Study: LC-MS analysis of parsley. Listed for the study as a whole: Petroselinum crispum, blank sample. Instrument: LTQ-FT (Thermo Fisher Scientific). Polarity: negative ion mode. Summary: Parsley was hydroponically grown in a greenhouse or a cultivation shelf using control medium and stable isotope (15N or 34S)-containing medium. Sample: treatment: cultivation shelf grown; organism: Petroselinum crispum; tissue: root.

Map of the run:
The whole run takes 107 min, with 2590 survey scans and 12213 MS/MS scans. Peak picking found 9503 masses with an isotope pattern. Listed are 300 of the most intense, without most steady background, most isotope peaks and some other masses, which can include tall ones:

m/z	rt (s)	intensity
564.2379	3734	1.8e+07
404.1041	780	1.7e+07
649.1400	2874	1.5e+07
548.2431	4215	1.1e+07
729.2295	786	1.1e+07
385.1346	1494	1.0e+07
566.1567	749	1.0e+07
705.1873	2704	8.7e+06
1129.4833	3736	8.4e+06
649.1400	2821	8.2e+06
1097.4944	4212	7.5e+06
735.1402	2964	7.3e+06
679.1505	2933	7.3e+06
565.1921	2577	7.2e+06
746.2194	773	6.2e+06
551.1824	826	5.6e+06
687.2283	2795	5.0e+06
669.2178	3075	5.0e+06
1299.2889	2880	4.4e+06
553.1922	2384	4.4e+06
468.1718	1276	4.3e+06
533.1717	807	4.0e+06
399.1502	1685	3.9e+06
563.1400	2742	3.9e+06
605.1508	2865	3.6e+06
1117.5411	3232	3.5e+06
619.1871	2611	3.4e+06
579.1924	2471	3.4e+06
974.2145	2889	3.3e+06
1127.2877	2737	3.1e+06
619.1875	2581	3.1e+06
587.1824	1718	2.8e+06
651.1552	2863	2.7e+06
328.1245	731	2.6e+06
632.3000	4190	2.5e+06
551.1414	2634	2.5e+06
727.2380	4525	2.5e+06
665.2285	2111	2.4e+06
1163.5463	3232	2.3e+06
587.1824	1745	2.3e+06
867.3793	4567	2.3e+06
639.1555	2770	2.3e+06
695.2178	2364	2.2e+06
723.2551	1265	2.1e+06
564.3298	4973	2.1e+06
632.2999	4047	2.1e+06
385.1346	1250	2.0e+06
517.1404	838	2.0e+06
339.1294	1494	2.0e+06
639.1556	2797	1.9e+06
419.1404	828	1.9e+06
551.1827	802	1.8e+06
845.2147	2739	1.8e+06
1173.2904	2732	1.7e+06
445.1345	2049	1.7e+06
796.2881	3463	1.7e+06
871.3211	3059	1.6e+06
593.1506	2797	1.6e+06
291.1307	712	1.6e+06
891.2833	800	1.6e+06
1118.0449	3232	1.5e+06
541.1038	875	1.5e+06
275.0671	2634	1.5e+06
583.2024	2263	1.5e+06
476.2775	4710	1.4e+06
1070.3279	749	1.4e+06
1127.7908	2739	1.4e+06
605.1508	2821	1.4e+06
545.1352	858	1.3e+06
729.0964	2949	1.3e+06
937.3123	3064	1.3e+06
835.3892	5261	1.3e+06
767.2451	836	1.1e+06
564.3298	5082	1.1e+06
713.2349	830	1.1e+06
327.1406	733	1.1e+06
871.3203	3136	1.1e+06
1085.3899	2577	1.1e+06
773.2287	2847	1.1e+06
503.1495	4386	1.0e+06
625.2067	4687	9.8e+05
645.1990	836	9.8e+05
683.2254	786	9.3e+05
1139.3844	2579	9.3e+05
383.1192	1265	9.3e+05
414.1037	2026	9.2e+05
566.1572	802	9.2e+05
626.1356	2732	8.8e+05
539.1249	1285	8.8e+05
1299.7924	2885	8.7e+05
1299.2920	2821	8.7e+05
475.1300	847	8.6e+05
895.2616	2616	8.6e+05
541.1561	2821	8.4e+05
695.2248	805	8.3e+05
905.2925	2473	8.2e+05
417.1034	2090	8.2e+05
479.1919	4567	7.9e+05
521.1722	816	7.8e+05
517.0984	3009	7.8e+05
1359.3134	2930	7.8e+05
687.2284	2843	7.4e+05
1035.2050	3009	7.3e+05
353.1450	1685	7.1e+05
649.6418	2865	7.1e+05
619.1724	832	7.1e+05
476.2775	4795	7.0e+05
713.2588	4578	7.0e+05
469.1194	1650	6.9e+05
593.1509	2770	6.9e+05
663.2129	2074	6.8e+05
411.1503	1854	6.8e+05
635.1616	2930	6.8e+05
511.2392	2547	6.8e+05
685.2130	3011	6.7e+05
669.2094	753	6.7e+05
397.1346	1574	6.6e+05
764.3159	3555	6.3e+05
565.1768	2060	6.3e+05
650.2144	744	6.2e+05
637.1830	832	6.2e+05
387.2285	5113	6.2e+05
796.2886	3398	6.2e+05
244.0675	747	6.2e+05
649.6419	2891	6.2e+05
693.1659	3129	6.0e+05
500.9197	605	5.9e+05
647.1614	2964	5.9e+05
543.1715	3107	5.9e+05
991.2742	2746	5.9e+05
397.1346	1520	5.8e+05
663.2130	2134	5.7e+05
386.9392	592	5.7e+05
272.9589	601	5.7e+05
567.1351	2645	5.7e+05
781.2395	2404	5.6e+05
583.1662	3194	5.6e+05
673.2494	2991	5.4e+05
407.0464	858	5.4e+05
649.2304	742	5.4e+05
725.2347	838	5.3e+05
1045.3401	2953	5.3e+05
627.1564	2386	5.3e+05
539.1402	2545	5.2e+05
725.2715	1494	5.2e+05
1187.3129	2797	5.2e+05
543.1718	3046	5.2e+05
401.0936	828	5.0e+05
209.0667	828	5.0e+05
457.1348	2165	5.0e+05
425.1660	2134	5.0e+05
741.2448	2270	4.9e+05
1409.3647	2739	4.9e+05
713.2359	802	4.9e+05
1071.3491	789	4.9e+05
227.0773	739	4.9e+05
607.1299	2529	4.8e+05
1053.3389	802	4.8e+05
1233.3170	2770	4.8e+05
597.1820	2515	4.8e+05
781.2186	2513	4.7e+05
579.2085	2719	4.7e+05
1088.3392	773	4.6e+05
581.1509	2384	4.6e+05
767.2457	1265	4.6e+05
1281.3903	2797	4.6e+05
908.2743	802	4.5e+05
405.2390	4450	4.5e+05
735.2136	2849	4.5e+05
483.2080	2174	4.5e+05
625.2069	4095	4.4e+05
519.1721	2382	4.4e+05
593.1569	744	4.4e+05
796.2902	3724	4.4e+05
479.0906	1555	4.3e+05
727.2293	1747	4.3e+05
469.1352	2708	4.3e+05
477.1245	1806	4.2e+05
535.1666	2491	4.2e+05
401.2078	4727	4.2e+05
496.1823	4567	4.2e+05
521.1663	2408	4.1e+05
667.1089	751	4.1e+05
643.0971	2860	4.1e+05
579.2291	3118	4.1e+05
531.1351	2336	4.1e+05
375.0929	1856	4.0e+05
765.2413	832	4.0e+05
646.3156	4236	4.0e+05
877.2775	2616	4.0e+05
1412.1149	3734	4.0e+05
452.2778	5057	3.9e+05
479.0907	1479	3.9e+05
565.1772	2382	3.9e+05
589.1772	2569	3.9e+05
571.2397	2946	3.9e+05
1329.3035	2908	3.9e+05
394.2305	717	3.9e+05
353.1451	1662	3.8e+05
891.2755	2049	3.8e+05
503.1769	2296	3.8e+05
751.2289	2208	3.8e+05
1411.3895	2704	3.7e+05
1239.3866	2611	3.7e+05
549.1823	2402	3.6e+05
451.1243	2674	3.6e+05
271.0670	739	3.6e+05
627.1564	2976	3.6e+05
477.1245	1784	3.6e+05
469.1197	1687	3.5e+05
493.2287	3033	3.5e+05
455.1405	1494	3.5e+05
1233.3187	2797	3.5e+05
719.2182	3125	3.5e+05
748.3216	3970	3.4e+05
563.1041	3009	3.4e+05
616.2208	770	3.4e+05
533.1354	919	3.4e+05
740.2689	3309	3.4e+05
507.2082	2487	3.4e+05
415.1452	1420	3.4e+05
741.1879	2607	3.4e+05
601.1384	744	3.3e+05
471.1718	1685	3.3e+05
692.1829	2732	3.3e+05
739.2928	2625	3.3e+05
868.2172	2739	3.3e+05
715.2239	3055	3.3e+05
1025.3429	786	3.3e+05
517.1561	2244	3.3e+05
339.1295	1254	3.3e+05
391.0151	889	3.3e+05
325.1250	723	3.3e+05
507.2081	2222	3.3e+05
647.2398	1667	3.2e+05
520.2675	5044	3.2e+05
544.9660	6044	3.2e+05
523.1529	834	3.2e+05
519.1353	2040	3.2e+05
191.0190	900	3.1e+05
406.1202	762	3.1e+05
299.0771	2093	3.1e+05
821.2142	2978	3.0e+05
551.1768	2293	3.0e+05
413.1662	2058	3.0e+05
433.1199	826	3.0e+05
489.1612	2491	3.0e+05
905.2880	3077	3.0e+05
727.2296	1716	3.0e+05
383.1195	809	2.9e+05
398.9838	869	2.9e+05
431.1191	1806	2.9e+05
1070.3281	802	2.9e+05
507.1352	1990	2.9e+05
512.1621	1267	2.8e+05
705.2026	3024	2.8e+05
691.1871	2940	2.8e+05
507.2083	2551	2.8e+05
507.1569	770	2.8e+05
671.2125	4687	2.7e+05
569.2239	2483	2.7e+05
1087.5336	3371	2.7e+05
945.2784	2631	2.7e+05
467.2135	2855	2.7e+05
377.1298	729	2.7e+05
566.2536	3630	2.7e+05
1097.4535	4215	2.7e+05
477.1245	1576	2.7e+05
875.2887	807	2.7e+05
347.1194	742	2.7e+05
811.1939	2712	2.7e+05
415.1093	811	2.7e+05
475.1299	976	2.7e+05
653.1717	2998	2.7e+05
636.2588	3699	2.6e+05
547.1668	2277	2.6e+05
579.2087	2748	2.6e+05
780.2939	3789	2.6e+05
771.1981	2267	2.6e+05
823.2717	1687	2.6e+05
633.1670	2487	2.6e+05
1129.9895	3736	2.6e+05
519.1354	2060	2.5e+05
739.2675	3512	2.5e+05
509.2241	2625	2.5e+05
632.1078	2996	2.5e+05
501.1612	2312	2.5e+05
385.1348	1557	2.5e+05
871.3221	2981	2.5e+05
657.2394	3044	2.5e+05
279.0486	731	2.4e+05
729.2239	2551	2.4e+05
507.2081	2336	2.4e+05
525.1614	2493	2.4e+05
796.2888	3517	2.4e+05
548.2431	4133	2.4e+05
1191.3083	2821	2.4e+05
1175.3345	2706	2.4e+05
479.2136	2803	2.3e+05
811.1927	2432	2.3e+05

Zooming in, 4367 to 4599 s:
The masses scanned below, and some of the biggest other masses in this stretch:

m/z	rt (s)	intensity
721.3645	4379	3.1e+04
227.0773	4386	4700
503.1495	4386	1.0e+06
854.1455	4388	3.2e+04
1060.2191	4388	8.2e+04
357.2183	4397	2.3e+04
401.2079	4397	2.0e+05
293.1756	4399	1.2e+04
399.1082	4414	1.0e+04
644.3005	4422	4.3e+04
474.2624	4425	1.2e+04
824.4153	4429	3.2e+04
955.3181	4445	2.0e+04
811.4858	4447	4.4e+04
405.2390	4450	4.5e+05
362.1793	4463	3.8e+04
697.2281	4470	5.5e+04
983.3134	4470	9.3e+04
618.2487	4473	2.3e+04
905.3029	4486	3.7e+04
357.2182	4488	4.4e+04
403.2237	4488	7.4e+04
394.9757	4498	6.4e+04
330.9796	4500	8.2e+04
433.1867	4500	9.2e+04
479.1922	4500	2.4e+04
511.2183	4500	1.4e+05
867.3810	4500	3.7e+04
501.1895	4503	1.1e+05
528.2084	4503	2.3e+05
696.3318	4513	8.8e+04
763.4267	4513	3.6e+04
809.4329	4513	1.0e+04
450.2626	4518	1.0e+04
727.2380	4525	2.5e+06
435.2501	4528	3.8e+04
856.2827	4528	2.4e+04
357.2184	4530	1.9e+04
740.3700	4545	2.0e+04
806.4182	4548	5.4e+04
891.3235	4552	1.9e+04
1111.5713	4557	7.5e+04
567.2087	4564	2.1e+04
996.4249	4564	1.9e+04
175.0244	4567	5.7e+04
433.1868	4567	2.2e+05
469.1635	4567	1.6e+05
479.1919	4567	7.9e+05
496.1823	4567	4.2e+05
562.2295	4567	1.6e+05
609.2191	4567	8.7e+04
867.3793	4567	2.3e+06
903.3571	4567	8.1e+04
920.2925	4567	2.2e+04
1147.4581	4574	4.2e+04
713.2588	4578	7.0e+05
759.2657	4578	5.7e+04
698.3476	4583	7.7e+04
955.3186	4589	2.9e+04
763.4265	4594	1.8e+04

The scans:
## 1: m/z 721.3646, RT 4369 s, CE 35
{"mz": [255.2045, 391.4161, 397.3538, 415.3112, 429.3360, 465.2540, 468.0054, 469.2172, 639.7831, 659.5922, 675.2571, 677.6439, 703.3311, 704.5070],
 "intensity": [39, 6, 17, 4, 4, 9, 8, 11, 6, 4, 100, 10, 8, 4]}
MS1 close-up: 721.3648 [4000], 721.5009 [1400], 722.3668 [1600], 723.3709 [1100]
Ion formula probably C34H57O16-. A better scan would help confirm this. Much of the strong signal is not assigned to this ion.

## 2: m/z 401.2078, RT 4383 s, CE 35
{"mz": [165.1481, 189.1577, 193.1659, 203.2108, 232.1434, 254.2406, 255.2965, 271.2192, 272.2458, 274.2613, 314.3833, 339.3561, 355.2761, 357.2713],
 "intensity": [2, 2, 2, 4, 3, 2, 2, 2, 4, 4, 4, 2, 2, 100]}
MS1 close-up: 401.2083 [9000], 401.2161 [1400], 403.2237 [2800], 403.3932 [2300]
The ion is C22H29N2O5-. A better scan would help confirm this. Much of the strong signal is not assigned to this ion.

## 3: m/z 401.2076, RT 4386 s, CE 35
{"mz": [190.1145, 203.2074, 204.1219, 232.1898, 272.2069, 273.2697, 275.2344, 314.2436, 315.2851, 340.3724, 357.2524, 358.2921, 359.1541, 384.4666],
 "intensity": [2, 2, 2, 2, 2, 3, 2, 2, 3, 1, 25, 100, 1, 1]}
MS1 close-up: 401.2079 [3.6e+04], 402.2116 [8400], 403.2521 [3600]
The ion is C22H29N2O5-. A better scan would help confirm this. Much of the strong signal is not assigned to this ion.

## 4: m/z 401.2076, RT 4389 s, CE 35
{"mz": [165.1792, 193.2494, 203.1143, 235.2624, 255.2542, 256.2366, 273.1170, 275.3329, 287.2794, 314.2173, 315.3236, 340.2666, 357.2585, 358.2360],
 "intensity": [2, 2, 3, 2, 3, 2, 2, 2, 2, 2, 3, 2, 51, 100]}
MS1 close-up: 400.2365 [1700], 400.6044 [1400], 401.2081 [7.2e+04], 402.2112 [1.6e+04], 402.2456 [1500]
The ion is C22H29N2O5-. A better scan would help confirm this. Much of the strong signal is not assigned to this ion.

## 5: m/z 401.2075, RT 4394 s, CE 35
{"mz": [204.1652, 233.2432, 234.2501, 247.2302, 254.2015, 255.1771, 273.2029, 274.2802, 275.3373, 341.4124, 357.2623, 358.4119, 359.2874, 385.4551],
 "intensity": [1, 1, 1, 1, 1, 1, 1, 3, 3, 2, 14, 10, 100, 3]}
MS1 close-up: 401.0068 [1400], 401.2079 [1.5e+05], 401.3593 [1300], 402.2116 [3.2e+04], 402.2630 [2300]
The ion is C22H29N2O5-. A better scan would help confirm this. Much of the strong signal is not assigned to this ion.

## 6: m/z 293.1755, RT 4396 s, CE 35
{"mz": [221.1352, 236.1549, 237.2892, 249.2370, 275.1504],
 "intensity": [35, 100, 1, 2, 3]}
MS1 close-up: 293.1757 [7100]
Ion formula probably C17H25O4-. A better scan would help confirm this. Much of the strong signal is not assigned to this ion.

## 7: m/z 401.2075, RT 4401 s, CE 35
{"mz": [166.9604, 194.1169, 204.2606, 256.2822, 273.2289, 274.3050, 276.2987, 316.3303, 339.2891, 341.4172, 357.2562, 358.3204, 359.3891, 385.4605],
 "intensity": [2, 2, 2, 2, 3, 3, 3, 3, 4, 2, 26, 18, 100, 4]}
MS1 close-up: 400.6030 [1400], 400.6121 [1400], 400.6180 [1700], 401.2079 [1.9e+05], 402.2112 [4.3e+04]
The ion is C22H29N2O5-. A better scan would help confirm this. Much of the strong signal is not assigned to this ion.

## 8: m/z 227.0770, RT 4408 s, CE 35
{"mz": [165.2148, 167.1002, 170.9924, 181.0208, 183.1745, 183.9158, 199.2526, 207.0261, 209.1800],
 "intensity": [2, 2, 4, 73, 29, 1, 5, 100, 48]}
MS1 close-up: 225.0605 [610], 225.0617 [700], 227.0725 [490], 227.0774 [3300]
The ion is C7H15O8-. Another ion of the same compound would help confirm this. Much of the strong signal is not assigned to this ion.

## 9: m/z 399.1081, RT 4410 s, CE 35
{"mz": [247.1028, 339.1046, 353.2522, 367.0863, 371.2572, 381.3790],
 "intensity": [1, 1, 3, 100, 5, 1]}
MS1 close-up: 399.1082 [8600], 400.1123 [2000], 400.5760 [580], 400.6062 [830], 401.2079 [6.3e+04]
Ion formula probably C21H19O8-. Much of the strong signal is not assigned to this ion.

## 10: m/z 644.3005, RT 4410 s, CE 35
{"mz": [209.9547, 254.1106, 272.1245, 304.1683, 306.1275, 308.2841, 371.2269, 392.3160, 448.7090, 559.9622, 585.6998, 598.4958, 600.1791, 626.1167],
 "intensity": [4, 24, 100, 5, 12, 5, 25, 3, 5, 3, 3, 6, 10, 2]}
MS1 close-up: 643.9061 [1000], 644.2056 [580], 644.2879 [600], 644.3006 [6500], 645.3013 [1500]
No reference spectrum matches. Tentative formulas, best first: C33H46N3O8S-, score 0.12.

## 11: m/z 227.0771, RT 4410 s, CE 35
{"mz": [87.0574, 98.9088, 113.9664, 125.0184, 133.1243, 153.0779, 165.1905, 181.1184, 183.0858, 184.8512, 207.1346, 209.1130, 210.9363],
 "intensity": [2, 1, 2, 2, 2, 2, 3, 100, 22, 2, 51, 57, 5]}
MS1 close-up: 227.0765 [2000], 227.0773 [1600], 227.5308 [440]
The ion is C7H15O8-. Another ion of the same compound would help confirm this. Much of the strong signal is not assigned to this ion. The spectrum may be mixed.

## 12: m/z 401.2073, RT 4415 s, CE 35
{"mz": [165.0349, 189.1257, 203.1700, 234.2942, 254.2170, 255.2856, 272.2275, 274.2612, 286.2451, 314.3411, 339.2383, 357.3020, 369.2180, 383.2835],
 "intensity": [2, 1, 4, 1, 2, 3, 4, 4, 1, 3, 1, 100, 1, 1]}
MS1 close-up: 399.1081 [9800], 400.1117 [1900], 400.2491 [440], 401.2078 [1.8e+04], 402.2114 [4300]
The ion is C22H29N2O5-. A better scan would help confirm this. Much of the strong signal is not assigned to this ion.

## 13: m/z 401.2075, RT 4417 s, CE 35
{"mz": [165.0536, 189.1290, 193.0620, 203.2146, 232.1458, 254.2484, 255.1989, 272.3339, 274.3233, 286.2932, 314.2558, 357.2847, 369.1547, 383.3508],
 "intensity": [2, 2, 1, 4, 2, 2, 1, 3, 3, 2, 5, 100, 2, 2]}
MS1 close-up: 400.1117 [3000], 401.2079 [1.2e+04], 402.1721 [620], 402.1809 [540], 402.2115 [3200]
The ion is C22H29N2O5-. A better scan would help confirm this. Much of the strong signal is not assigned to this ion.

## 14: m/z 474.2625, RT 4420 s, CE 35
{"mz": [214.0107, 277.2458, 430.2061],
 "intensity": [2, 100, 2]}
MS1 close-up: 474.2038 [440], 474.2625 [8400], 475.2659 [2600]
The ion is C23H41NO7P-. A better scan would help confirm this.

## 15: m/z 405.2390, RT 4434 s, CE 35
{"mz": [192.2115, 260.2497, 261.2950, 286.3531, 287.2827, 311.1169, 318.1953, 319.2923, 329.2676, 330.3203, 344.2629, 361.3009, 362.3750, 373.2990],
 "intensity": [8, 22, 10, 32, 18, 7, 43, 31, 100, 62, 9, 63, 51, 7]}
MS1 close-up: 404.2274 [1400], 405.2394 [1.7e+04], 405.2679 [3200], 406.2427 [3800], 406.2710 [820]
The ion is C22H33N2O5-. A better scan would help confirm this. Much of the strong signal is not assigned to this ion.

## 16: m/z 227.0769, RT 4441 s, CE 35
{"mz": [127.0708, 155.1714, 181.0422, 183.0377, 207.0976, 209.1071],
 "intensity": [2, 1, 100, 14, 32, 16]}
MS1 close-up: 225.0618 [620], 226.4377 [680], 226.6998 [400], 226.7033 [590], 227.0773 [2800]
Ion formula probably C7H15O8-. Another ion of the same compound would help confirm this. Much of the strong signal is not assigned to this ion.

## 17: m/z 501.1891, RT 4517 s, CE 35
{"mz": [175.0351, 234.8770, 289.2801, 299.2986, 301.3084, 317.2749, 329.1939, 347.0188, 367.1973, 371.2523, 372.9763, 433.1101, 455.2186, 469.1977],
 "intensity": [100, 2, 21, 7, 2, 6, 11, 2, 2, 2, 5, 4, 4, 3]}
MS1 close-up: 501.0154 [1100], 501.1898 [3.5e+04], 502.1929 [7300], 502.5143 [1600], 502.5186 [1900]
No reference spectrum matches. Tentative formulas, best first: C23H29ClF3N4O3-, score 0.18.

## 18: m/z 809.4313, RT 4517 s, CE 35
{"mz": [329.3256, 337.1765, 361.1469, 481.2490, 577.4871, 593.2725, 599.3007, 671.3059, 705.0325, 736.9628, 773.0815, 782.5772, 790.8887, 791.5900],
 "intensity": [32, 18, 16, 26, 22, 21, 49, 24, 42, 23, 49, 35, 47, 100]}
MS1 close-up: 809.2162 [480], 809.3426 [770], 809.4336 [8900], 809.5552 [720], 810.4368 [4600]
Ion formula probably C42H65O15-. Another ion of the same compound would help confirm this. Much of the strong signal is not assigned to this ion.

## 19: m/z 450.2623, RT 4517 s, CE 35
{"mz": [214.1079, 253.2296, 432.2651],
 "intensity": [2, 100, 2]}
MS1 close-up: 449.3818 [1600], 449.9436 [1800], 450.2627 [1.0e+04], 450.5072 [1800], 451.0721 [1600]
Ion formula probably C21H41NO7P-. A better scan would help confirm this.

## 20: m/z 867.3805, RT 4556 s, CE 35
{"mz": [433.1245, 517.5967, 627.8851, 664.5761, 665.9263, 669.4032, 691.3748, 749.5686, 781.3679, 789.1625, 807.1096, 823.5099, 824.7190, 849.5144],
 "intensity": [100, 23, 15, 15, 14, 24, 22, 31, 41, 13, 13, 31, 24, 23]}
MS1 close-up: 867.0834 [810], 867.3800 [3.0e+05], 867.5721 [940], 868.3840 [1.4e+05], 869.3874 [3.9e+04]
Ion formula probably C46H59O16-. Much of the strong signal is not assigned to this ion.

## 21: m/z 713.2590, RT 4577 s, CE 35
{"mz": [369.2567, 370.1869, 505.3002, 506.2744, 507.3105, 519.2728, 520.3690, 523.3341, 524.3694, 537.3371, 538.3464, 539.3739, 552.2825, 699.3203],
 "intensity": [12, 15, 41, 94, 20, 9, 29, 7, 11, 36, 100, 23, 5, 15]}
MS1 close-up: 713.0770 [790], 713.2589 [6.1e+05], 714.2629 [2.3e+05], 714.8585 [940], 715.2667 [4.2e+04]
The ion is C40H41O12-. A better scan would help confirm this. Much of the strong signal is not assigned to this ion.

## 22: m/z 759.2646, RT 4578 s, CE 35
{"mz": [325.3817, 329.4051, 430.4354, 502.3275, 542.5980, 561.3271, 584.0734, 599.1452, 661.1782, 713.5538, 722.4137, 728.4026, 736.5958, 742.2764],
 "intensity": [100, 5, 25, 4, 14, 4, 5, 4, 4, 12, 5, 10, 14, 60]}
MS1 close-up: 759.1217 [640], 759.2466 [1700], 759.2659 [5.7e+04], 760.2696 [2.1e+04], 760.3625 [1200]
Ion formula probably C41H43O14-. Another ion of the same compound would help confirm this. Much of the strong signal is not assigned to this ion.

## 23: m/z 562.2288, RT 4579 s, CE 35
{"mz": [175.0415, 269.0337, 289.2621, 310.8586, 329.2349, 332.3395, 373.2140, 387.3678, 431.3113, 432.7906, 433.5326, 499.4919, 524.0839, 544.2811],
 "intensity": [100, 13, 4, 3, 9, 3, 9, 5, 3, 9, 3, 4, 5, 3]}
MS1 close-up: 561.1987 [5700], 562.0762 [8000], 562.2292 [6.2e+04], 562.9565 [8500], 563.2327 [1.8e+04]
Ion formula probably C28H36NO11-.

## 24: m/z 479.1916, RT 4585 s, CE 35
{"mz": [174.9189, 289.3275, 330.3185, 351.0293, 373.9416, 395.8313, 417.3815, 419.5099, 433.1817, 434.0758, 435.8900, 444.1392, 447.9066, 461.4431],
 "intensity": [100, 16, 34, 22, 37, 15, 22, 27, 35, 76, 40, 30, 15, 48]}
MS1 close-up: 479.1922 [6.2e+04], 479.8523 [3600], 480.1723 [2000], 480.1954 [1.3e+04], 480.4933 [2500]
Ion formula probably C24H31O10-. Much of the strong signal is not assigned to this ion.

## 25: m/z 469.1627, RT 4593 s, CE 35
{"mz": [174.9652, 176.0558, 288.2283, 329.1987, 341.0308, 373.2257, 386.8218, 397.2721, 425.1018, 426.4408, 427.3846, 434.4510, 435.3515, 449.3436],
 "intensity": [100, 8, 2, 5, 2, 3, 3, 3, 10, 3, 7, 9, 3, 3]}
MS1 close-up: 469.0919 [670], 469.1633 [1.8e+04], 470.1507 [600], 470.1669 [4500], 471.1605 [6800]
Appears at about the same time as scan 24, and the two masses fit one molecule, C23H30O8, as [M+HCOO]- there and [M+Cl]- here. So this ion is probably C23H30ClO8-.
Peaks:
  174.9652 C2H4ClO7-
  425.1018 C20H22ClO8-

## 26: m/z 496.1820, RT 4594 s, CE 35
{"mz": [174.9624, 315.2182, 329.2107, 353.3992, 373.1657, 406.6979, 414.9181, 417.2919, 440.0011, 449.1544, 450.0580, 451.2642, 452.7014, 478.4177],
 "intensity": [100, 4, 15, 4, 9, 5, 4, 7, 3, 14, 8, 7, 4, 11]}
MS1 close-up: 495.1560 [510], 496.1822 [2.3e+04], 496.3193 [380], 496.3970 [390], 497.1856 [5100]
Elutes with scan 24, and together they fit one molecule, C23H30O8, as [M+HCOO]- there and [M+NO3]- here. Going by this scan only: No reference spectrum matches. Tentative formulas, best first: C19H36N3O6P2S-, score 0.25.

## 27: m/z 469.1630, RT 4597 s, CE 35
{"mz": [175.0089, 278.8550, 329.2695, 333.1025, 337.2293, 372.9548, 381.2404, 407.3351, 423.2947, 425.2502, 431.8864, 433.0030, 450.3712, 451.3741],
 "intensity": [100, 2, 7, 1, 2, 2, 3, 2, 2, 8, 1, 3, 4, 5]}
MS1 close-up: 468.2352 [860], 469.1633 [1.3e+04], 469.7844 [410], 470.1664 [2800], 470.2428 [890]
This mass peaks at the same time as that of scan 24, and together they fit one molecule, C23H30O8, as [M+HCOO]- there and [M+Cl]- here. From this scan alone: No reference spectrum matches. Tentative formulas, best first: C22H30O9P-, score 0.11.

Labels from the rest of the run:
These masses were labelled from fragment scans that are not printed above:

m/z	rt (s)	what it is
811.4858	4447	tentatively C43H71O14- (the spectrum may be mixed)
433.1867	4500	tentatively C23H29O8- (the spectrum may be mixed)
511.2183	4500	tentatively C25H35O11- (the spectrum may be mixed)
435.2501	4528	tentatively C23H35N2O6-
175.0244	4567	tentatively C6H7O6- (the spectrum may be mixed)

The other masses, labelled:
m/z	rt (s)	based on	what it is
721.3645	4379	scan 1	tentatively C34H57O16- (the spectrum may be mixed)
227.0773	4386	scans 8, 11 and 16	probably C7H15O8- (the spectrum may be mixed)
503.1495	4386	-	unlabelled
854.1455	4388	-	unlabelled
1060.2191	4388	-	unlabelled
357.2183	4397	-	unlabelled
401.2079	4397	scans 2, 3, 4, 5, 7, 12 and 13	probably C22H29N2O5- (the spectrum may be mixed)
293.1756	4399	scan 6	tentatively C17H25O4- (the spectrum may be mixed)
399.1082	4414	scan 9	tentatively C21H19O8- (the spectrum may be mixed)
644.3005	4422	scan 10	unlabelled
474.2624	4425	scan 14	probably C23H41NO7P-
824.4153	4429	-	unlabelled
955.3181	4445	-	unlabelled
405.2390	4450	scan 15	probably C22H33N2O5- (the spectrum may be mixed)
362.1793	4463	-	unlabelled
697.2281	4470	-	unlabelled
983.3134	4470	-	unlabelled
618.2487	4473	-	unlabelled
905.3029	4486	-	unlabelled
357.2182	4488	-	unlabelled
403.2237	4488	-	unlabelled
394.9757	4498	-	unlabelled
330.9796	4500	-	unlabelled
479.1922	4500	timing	probably [M+HCOO]- of the molecule that gives 433.1867 (tentatively C23H30O8)
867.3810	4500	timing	probably [2M-H]- of the molecule that gives 433.1867 (tentatively C23H30O8)
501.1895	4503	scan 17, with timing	probably [M+Cl]- of the molecule that gives 511.2183 (tentatively C24H34O9)
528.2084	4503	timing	probably [M+NO3]- of the molecule that gives 511.2183 (tentatively C24H34O9)
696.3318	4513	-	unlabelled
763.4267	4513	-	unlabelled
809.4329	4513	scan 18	tentatively C42H65O15- (the spectrum may be mixed)
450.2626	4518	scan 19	tentatively C21H41NO7P-
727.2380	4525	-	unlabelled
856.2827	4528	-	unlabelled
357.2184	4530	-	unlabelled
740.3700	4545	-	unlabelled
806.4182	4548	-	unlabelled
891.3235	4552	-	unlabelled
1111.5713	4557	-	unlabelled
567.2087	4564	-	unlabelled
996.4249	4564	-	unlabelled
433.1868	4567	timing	probably [M-H]- of the molecule that gives 479.1919 (tentatively C23H30O8)
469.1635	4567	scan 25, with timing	probably [M+Cl]- of the molecule that gives 479.1919 (tentatively C23H30O8)
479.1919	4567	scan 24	tentatively C24H31O10- (the spectrum may be mixed), which with 433.1868, 469.1635 and 496.1823 fits [M+HCOO]- of C23H30O8
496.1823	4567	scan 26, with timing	probably [M+NO3]- of the molecule that gives 479.1919 (tentatively C23H30O8)
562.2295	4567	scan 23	tentatively C28H36NO11-
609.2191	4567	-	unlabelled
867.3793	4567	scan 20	tentatively C46H59O16- (the spectrum may be mixed)
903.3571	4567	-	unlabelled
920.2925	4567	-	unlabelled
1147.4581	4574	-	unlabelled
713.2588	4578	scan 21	probably C40H41O12- (the spectrum may be mixed)
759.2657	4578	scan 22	tentatively C41H43O14- (the spectrum may be mixed)
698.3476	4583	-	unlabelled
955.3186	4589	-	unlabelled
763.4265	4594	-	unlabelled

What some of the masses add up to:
- At 4500 s, 3 masses probably come from one molecule, C24H34O9: 511.2183 [M+HCOO]-, 501.1895 [M+Cl]- and 528.2084 [M+NO3]-.
- At 4500 s, 3 masses probably come from one molecule, C23H30O8: 433.1867 [M-H]-, 479.1922 [M+HCOO]- and 867.3810 [2M-H]-.
- At 4567 s, 4 masses probably come from one molecule, C23H30O8: 479.1919 [M+HCOO]-, 433.1868 [M-H]-, 469.1635 [M+Cl]- and 496.1823 [M+NO3]-.